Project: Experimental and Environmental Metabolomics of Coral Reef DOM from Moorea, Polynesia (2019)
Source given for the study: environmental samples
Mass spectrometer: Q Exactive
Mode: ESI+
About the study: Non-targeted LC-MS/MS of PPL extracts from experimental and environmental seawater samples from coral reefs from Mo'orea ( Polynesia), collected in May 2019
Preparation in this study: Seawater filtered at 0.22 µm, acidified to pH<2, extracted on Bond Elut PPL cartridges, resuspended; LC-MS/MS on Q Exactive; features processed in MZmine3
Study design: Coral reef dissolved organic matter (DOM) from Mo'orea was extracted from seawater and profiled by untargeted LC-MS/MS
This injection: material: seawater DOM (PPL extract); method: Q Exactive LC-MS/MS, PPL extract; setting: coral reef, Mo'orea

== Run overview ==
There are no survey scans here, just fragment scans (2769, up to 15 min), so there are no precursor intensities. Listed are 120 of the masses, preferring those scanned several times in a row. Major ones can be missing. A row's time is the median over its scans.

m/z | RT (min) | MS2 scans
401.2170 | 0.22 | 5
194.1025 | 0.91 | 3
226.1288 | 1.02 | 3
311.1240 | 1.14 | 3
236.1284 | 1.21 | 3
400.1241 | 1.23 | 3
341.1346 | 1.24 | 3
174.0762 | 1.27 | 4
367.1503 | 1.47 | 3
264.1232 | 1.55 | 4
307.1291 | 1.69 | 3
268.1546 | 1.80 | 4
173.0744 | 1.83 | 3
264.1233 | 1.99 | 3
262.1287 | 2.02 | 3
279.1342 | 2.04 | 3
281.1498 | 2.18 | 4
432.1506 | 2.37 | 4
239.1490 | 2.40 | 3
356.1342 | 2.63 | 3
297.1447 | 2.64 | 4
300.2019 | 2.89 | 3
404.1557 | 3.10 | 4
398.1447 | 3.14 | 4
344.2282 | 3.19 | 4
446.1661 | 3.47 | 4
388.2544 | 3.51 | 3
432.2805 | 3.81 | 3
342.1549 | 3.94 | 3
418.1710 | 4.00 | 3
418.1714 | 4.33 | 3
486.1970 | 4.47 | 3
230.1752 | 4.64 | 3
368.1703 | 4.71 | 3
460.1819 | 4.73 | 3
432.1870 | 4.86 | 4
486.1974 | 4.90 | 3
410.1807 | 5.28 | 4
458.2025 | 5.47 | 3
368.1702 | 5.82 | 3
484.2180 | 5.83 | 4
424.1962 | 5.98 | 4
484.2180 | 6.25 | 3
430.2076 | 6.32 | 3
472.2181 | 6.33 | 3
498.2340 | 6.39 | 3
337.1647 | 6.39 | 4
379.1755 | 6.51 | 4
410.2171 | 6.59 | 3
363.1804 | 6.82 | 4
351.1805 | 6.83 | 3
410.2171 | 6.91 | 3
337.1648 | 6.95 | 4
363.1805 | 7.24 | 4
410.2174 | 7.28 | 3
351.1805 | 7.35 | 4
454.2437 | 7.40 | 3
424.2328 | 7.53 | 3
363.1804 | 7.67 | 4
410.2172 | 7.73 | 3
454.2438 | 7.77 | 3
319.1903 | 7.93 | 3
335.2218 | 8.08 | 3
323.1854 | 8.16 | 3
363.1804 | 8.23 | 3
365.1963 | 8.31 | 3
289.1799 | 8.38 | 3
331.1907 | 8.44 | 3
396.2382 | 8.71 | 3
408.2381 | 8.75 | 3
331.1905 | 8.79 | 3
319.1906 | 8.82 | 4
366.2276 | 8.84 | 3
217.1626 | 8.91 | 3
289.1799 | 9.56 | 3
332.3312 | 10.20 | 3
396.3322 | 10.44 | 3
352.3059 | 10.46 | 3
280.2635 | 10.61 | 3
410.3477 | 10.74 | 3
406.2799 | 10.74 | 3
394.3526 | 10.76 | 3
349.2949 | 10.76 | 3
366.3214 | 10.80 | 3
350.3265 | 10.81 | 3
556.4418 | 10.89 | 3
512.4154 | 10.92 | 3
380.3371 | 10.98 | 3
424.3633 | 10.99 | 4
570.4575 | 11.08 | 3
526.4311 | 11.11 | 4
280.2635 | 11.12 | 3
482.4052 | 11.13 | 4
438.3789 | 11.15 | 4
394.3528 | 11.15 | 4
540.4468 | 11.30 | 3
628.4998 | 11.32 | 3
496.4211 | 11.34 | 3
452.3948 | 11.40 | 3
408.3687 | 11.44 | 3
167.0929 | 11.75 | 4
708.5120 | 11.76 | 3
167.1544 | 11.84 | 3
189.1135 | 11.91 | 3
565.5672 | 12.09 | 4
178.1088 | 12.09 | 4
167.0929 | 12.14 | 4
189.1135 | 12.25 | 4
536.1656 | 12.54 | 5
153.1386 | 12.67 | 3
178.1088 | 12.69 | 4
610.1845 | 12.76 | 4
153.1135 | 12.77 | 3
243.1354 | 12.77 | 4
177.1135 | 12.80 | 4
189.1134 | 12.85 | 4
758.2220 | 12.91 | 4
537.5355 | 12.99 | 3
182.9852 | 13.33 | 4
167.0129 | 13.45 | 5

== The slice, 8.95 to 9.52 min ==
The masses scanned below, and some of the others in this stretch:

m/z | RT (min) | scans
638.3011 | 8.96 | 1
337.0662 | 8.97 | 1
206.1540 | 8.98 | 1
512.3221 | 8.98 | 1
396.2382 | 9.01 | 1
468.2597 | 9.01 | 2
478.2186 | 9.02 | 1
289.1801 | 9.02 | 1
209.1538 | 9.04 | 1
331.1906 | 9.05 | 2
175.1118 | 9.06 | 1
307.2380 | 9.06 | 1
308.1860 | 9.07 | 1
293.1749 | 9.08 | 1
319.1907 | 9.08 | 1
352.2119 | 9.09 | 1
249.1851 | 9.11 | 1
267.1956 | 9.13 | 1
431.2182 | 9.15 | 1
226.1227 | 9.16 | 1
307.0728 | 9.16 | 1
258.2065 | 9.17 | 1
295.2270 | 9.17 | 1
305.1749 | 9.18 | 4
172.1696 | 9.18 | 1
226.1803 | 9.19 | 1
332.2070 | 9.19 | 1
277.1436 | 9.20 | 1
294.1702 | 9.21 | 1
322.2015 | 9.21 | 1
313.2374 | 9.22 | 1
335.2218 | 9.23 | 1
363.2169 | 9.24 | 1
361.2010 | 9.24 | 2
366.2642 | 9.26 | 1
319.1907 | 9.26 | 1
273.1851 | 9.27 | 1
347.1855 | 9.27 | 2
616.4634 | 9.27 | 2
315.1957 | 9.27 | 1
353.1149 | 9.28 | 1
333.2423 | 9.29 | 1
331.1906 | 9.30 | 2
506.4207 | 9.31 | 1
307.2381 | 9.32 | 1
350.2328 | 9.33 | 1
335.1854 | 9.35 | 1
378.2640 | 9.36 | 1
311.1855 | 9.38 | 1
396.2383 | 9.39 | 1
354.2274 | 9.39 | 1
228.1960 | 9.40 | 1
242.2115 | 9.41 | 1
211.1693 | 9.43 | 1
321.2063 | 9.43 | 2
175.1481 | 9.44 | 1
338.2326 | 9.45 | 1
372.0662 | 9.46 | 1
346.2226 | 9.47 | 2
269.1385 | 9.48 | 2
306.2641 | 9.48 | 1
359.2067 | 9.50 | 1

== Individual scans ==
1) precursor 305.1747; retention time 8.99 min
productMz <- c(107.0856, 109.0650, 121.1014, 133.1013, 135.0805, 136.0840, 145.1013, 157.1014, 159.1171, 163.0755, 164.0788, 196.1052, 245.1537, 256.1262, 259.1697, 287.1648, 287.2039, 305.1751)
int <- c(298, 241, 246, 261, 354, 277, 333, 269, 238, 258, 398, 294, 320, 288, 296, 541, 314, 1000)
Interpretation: Peaks explained: 287.1648 C18H23O3+, 245.1537 C16H21O2+, 145.1013 C11H13+, 135.0805 C9H11O+. The ion is C18H25O4+. Estimated probability 0.95.

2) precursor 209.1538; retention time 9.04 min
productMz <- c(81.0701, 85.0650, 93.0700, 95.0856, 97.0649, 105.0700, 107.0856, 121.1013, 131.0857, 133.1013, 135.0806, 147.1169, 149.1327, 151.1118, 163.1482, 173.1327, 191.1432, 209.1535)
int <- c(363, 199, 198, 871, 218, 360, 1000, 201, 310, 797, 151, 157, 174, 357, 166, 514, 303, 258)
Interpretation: The ion is C13H21O2+. Estimated probability 1.00.

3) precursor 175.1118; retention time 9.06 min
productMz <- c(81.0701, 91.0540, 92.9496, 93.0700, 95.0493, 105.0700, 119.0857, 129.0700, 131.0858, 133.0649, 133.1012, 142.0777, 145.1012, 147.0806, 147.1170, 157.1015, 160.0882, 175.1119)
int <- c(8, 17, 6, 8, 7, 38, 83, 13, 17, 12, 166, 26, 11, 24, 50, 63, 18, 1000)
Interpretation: The ion is C12H15O+. Estimated probability 1.00.

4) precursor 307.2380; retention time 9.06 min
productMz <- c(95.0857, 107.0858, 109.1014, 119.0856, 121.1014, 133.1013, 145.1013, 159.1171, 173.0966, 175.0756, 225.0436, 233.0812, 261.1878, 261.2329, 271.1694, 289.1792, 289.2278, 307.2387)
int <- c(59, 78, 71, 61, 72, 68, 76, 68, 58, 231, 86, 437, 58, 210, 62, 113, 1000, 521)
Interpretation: The ion is C18H31N2O2+. Estimated probability 1.00.

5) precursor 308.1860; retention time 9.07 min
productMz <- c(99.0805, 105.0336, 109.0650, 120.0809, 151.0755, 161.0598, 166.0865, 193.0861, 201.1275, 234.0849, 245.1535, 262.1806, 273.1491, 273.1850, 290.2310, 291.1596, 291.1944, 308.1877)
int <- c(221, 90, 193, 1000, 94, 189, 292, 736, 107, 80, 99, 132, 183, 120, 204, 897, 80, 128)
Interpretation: The ion is C17H26NO4+. Estimated probability 0.99.

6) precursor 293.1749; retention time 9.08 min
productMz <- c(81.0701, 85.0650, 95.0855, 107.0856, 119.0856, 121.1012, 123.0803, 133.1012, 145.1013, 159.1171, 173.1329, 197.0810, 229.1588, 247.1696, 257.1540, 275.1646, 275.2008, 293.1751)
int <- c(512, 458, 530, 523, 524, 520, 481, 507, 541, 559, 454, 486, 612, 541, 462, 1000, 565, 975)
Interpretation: Assigned ions: 275.1646 C17H23O3+, 229.1588 C16H21O+. The ion is C17H25O4+. Estimated probability 0.99.

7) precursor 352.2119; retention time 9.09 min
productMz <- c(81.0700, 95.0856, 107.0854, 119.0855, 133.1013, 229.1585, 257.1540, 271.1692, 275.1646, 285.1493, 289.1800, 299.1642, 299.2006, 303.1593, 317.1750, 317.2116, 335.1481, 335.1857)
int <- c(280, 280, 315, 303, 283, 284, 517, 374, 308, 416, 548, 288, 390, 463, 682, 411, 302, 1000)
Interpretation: C19H30NO5+; most likely C19H26O5 as [M+NH4]+. No structure assigned. Estimated probability 0.97.

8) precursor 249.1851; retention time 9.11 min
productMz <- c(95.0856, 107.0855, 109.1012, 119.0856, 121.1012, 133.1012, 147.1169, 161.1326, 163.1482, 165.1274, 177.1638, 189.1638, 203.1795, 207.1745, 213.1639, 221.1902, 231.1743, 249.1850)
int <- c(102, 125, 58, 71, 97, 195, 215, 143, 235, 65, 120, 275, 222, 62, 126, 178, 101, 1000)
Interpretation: The ion is C16H25O2+. Estimated probability 1.00.

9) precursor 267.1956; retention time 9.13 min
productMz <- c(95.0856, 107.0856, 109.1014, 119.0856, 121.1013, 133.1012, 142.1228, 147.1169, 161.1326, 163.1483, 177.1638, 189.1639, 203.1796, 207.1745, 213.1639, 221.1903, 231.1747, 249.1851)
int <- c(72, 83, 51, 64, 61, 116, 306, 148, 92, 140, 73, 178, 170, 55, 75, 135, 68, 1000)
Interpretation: C16H27O3+; most likely C16H26O3 as [M+H]+. No structure assigned. Estimated probability 0.95.

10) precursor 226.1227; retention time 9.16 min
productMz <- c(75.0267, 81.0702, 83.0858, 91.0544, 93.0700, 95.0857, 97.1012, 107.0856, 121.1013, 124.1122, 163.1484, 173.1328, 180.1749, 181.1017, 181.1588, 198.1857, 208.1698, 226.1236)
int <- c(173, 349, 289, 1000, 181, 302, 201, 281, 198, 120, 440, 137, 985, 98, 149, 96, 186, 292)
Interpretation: The ion is C15H16NO+. Estimated probability 0.91.

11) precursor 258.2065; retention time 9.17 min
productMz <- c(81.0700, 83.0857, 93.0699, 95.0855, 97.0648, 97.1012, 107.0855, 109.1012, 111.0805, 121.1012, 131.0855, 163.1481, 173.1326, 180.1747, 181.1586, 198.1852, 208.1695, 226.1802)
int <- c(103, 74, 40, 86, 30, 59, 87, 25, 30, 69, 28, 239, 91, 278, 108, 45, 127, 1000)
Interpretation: C14H28NO3+; most likely C14H27NO3 as [M+H]+. No structure assigned. Estimated probability 0.99. Class: Fatty Acyls.
Possible structures for C14H27NO3 [M+H]+ (probability):
  COC(=O)CCCCCCCCCCCC(N)=O (in silico): 0.09
  14-amino-14-oxotetradecanoic acid, NC(=O)CCCCCCCCCCCCC(=O)O (in silico): 0.03
  not listed: 0.88

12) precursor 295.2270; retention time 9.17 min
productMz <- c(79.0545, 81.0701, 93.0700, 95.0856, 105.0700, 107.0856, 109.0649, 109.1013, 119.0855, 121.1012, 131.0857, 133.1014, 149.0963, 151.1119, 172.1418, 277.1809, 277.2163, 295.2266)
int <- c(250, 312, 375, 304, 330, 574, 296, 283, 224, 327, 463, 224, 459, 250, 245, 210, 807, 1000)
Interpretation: The ion is C18H31O3+. Estimated probability 1.00.

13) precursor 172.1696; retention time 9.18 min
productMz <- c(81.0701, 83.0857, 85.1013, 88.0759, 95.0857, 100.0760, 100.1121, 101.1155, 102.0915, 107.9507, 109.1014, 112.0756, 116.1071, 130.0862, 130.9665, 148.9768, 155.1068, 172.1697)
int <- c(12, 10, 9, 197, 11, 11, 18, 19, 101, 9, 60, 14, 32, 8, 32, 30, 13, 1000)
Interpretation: Fragments: 109.1014 C8H13+, 102.0915 C5H12NO+, 88.0759 C4H10NO+. C10H22NO+; most likely C10H21NO as [M+H]+. No structure assigned. Estimated probability 0.96.
Possible structures for C10H21NO [M+H]+ (probability):
  Decanamide, CCCCCCCCCC(N)=O: 0.12
  N,N-Dimethyloctanamide, CCCCCCCC(=O)N(C)C: 0.07
  not listed: 0.81

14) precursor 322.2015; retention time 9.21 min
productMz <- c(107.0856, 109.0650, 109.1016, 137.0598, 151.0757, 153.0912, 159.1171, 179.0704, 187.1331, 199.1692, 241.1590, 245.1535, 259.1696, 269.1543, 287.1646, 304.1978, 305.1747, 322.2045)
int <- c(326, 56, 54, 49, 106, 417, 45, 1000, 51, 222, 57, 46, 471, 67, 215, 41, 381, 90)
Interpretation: Peaks explained: 259.1696 C17H23O2+, 179.0704 C10H11O3+, 153.0912 C9H13O2+. C18H28NO4+; most likely C18H24O4 as [M+NH4]+. No structure assigned. Estimated probability 0.95.

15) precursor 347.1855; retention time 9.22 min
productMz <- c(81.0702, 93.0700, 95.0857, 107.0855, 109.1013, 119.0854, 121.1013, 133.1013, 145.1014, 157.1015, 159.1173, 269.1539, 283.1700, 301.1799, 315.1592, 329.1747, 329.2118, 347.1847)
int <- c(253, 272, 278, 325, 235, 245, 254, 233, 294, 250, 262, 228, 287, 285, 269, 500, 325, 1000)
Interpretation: Fragments: 329.1747 C20H25O4+, 107.0855 C8H11+. The ion is C20H27O5+. Estimated probability 1.00.

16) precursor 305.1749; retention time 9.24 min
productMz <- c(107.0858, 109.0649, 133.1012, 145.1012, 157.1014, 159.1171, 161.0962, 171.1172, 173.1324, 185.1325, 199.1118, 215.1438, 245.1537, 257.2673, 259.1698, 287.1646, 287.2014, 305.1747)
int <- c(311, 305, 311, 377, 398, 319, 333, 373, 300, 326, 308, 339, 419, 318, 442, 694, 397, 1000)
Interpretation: Assigned product ions: 287.1646 C18H23O3+, 259.1698 C17H23O2+, 245.1537 C16H21O2+. The ion is C18H25O4+. Estimated probability 1.00.

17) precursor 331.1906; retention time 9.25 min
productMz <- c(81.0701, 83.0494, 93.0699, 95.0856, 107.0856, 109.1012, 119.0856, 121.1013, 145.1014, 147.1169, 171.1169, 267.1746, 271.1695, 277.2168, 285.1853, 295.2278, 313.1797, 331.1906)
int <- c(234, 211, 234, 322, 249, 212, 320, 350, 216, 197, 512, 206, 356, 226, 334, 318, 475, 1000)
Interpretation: Assigned ions: 313.1797 C20H25O3+, 285.1853 C19H25O2+, 271.1695 C18H23O2+, 171.1169 C13H15+, 121.1013 C9H13+, 95.0856 C7H11+. The ion is C20H27O4+. Estimated probability 1.00.

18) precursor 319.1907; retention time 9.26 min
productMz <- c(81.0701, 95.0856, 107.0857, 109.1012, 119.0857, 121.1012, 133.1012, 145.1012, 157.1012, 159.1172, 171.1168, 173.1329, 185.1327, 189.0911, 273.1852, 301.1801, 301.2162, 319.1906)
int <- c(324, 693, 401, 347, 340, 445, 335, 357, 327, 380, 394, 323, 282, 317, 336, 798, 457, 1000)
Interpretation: Assigned ions: 301.1801 C19H25O3+, 121.1012 C9H13+, 107.0857 C8H11+, 95.0856 C7H11+. The ion is C19H27O4+. Estimated probability 0.99.

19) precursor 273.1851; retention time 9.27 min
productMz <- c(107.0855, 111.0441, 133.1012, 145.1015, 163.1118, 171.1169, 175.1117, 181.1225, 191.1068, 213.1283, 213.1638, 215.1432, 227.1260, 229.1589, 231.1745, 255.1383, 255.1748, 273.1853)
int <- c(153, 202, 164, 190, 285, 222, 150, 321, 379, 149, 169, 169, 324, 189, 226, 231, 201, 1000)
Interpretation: Fragments: 191.1068 C12H15O2+, 181.1225 C11H17O2+, 163.1118 C11H15O+. The ion is C18H25O2+. Estimated probability 0.97.

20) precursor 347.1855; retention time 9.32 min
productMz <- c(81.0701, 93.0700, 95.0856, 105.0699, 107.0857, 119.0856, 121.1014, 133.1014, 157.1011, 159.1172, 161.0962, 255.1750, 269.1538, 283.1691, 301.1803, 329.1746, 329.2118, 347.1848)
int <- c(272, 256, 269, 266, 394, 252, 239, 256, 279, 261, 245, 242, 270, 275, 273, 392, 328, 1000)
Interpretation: Assigned product ions: 329.1746 C20H25O4+, 107.0857 C8H11+. The ion is C20H27O5+. Estimated probability 1.00.

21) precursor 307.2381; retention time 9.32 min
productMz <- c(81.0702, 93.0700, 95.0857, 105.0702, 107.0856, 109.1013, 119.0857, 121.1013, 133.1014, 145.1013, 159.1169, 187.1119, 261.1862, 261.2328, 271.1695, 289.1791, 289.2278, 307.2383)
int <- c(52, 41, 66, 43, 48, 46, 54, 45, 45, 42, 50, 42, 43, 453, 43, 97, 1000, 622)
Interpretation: Fragments: 289.2278 C18H29N2O+, 261.2328 C17H29N2+. C18H31N2O2+; most likely C18H30N2O2 as [M+H]+. No structure assigned. Estimated probability 0.72.

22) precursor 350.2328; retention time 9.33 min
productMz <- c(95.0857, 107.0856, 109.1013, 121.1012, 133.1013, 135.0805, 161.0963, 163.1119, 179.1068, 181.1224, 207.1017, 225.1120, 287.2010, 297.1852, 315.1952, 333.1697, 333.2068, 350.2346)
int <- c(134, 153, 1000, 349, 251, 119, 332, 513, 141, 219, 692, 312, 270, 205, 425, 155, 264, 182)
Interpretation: Assigned product ions: 315.1952 C20H27O3+, 207.1017 C12H15O3+, 163.1119 C11H15O+, 161.0963 C11H13O+, 121.1012 C9H13+, 109.1013 C8H13+. C20H32NO4+; most likely C20H28O4 as [M+NH4]+. No structure assigned. Estimated probability 0.99.

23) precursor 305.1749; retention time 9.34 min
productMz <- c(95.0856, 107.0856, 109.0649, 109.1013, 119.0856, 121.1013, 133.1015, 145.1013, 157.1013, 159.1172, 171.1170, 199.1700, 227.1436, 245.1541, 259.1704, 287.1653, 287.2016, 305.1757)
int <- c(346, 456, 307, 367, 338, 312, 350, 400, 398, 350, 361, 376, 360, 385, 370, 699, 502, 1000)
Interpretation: Peaks explained: 287.1653 C18H23O3+, 145.1013 C11H13+, 107.0856 C8H11+. The ion is C18H25O4+. Estimated probability 1.00.

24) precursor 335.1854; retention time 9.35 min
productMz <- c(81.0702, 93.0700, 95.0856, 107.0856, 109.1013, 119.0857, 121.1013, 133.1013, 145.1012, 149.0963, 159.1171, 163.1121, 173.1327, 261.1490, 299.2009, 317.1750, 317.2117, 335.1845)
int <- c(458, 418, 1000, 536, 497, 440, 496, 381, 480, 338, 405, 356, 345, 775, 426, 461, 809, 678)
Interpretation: The ion is C19H27O5+. Estimated probability 0.99.

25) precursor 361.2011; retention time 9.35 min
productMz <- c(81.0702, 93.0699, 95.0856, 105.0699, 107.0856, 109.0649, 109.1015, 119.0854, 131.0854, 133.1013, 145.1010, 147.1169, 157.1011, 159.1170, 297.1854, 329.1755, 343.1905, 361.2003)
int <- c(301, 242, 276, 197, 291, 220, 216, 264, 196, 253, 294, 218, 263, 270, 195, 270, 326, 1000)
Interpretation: Fragment formulas: 343.1905 C21H27O4+, 145.1010 C11H13+, 81.0702 C6H9+. The ion is C21H29O5+. Estimated probability 1.00.

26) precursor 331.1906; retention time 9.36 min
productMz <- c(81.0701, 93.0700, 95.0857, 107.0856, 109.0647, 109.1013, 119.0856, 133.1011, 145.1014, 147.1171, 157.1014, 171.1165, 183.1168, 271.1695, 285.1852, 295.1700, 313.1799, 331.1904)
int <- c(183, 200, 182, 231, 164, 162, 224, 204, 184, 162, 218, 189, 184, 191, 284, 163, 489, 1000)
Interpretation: The ion is C20H27O4+. Estimated probability 1.00.

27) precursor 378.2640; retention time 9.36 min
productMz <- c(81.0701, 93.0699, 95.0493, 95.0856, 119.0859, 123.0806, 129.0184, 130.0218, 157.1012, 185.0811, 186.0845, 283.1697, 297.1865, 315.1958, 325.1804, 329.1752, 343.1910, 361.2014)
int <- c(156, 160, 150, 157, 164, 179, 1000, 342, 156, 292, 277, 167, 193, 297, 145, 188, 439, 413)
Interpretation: Fragments: 315.1958 C20H27O3+, 283.1697 C19H23O2+, 185.0811 C9H13O4+, 129.0184 C5H5O4+, 123.0806 C8H11O+, 119.0859 C9H11+. Tentative composition C22H36NO4+. Estimated probability 0.88.

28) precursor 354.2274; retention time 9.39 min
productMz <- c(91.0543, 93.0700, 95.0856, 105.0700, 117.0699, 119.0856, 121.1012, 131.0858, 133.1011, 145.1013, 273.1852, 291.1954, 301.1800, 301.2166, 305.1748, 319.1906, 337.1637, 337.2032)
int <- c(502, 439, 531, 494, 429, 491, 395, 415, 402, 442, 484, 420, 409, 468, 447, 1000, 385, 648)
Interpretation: C19H32NO5+; most likely C19H28O5 as [M+NH4]+. No structure assigned. Estimated probability 0.99.

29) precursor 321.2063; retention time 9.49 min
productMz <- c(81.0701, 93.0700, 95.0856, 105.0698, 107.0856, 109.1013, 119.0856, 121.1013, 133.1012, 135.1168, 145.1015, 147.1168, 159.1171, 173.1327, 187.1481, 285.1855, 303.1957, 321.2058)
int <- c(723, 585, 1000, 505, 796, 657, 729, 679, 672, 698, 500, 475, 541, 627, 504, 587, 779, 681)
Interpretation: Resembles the [M+H-2H2O]+ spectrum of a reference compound (CC1CCC2(CO)C(C(=O)O)=CCCC2C1(C)CCC(CO)CCO, m/z 319.2268); the precursor differs by +O -CH2. That gives C19H29O4+. The formula is firmer than the structure.

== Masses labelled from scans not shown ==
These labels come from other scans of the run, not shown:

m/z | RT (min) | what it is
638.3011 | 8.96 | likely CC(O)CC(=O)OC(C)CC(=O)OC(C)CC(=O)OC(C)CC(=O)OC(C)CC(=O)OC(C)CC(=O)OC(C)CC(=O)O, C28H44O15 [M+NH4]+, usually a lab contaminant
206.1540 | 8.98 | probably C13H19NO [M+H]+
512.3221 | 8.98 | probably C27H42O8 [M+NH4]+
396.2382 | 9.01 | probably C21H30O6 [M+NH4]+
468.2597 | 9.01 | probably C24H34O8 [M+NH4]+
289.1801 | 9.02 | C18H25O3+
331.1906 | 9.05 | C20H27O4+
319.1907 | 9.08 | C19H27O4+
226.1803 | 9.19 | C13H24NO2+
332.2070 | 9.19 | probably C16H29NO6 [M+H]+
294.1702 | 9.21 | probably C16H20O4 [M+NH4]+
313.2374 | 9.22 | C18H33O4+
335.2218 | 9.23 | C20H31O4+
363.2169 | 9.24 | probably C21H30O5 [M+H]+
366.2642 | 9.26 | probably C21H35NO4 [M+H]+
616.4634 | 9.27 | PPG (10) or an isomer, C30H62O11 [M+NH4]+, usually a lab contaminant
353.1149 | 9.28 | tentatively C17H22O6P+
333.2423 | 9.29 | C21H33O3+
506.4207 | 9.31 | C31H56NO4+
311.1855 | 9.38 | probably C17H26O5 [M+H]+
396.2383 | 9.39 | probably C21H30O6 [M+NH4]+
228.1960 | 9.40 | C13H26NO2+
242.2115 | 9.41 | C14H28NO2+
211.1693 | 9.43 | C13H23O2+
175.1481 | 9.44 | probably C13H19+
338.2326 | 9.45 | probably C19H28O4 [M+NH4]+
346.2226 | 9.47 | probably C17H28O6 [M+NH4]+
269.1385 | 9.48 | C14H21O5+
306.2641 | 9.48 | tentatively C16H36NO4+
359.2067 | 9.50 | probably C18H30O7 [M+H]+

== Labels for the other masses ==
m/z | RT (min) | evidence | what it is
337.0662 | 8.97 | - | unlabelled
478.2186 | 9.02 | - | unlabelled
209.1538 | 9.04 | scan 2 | C13H21O2+
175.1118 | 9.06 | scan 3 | C12H15O+
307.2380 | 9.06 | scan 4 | C18H31N2O2+
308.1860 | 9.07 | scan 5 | C17H26NO4+
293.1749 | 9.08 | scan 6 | C17H25O4+
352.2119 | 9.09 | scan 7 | probably C19H26O5 [M+NH4]+
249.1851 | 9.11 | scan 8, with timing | probably [M+H-H2O]+ of the molecule that gives 267.1956 (C16H26O3)
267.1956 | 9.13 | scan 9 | probably C16H26O3 [M+H]+
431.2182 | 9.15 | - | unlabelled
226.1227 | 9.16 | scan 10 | C15H16NO+
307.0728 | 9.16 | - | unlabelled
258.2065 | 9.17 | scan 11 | probably C14H27NO3 [M+H]+
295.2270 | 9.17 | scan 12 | C18H31O3+
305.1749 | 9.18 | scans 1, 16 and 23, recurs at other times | C18H25O4+ (perhaps background, or a peak's tail)
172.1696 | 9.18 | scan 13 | probably C10H21NO [M+H]+
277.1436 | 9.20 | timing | probably [M+H]+ of the molecule that gives 294.1702 (C16H20O4)
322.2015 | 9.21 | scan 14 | probably C18H24O4 [M+NH4]+
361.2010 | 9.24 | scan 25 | C21H29O5+
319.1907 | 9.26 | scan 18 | C19H27O4+
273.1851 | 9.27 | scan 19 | C18H25O2+
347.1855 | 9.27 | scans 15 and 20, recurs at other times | C20H27O5+ (perhaps background, or a peak's tail)
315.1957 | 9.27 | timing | probably [M+H-H2O]+ of the molecule that gives 350.2328 (C20H28O4)
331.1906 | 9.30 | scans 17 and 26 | C20H27O4+
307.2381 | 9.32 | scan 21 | probably C18H30N2O2 [M+H]+
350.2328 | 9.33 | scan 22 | probably C20H28O4 [M+NH4]+
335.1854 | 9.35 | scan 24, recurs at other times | C19H27O5+ (perhaps background, or a peak's tail)
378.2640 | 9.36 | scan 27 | tentatively C22H36NO4+
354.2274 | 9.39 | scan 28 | probably C19H28O5 [M+NH4]+
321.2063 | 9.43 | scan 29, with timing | probably [M+H]+ of the molecule that gives 338.2326 (C19H28O4)
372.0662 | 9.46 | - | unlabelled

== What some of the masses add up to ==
- At 9.13 min, 2 masses probably come from one molecule, C16H26O3: 267.1956 [M+H]+ and 249.1851 [M+H-H2O]+.
- At 9.21 min, 2 masses probably come from one molecule, C16H20O4: 294.1702 [M+NH4]+ and 277.1436 [M+H]+.
- At 9.33 min, 2 masses probably come from one molecule, C20H28O4: 350.2328 [M+NH4]+ and 315.1957 [M+H-H2O]+.
- At 9.45 min, 2 masses probably come from one molecule, C19H28O4: 338.2326 [M+NH4]+ and 321.2063 [M+H]+.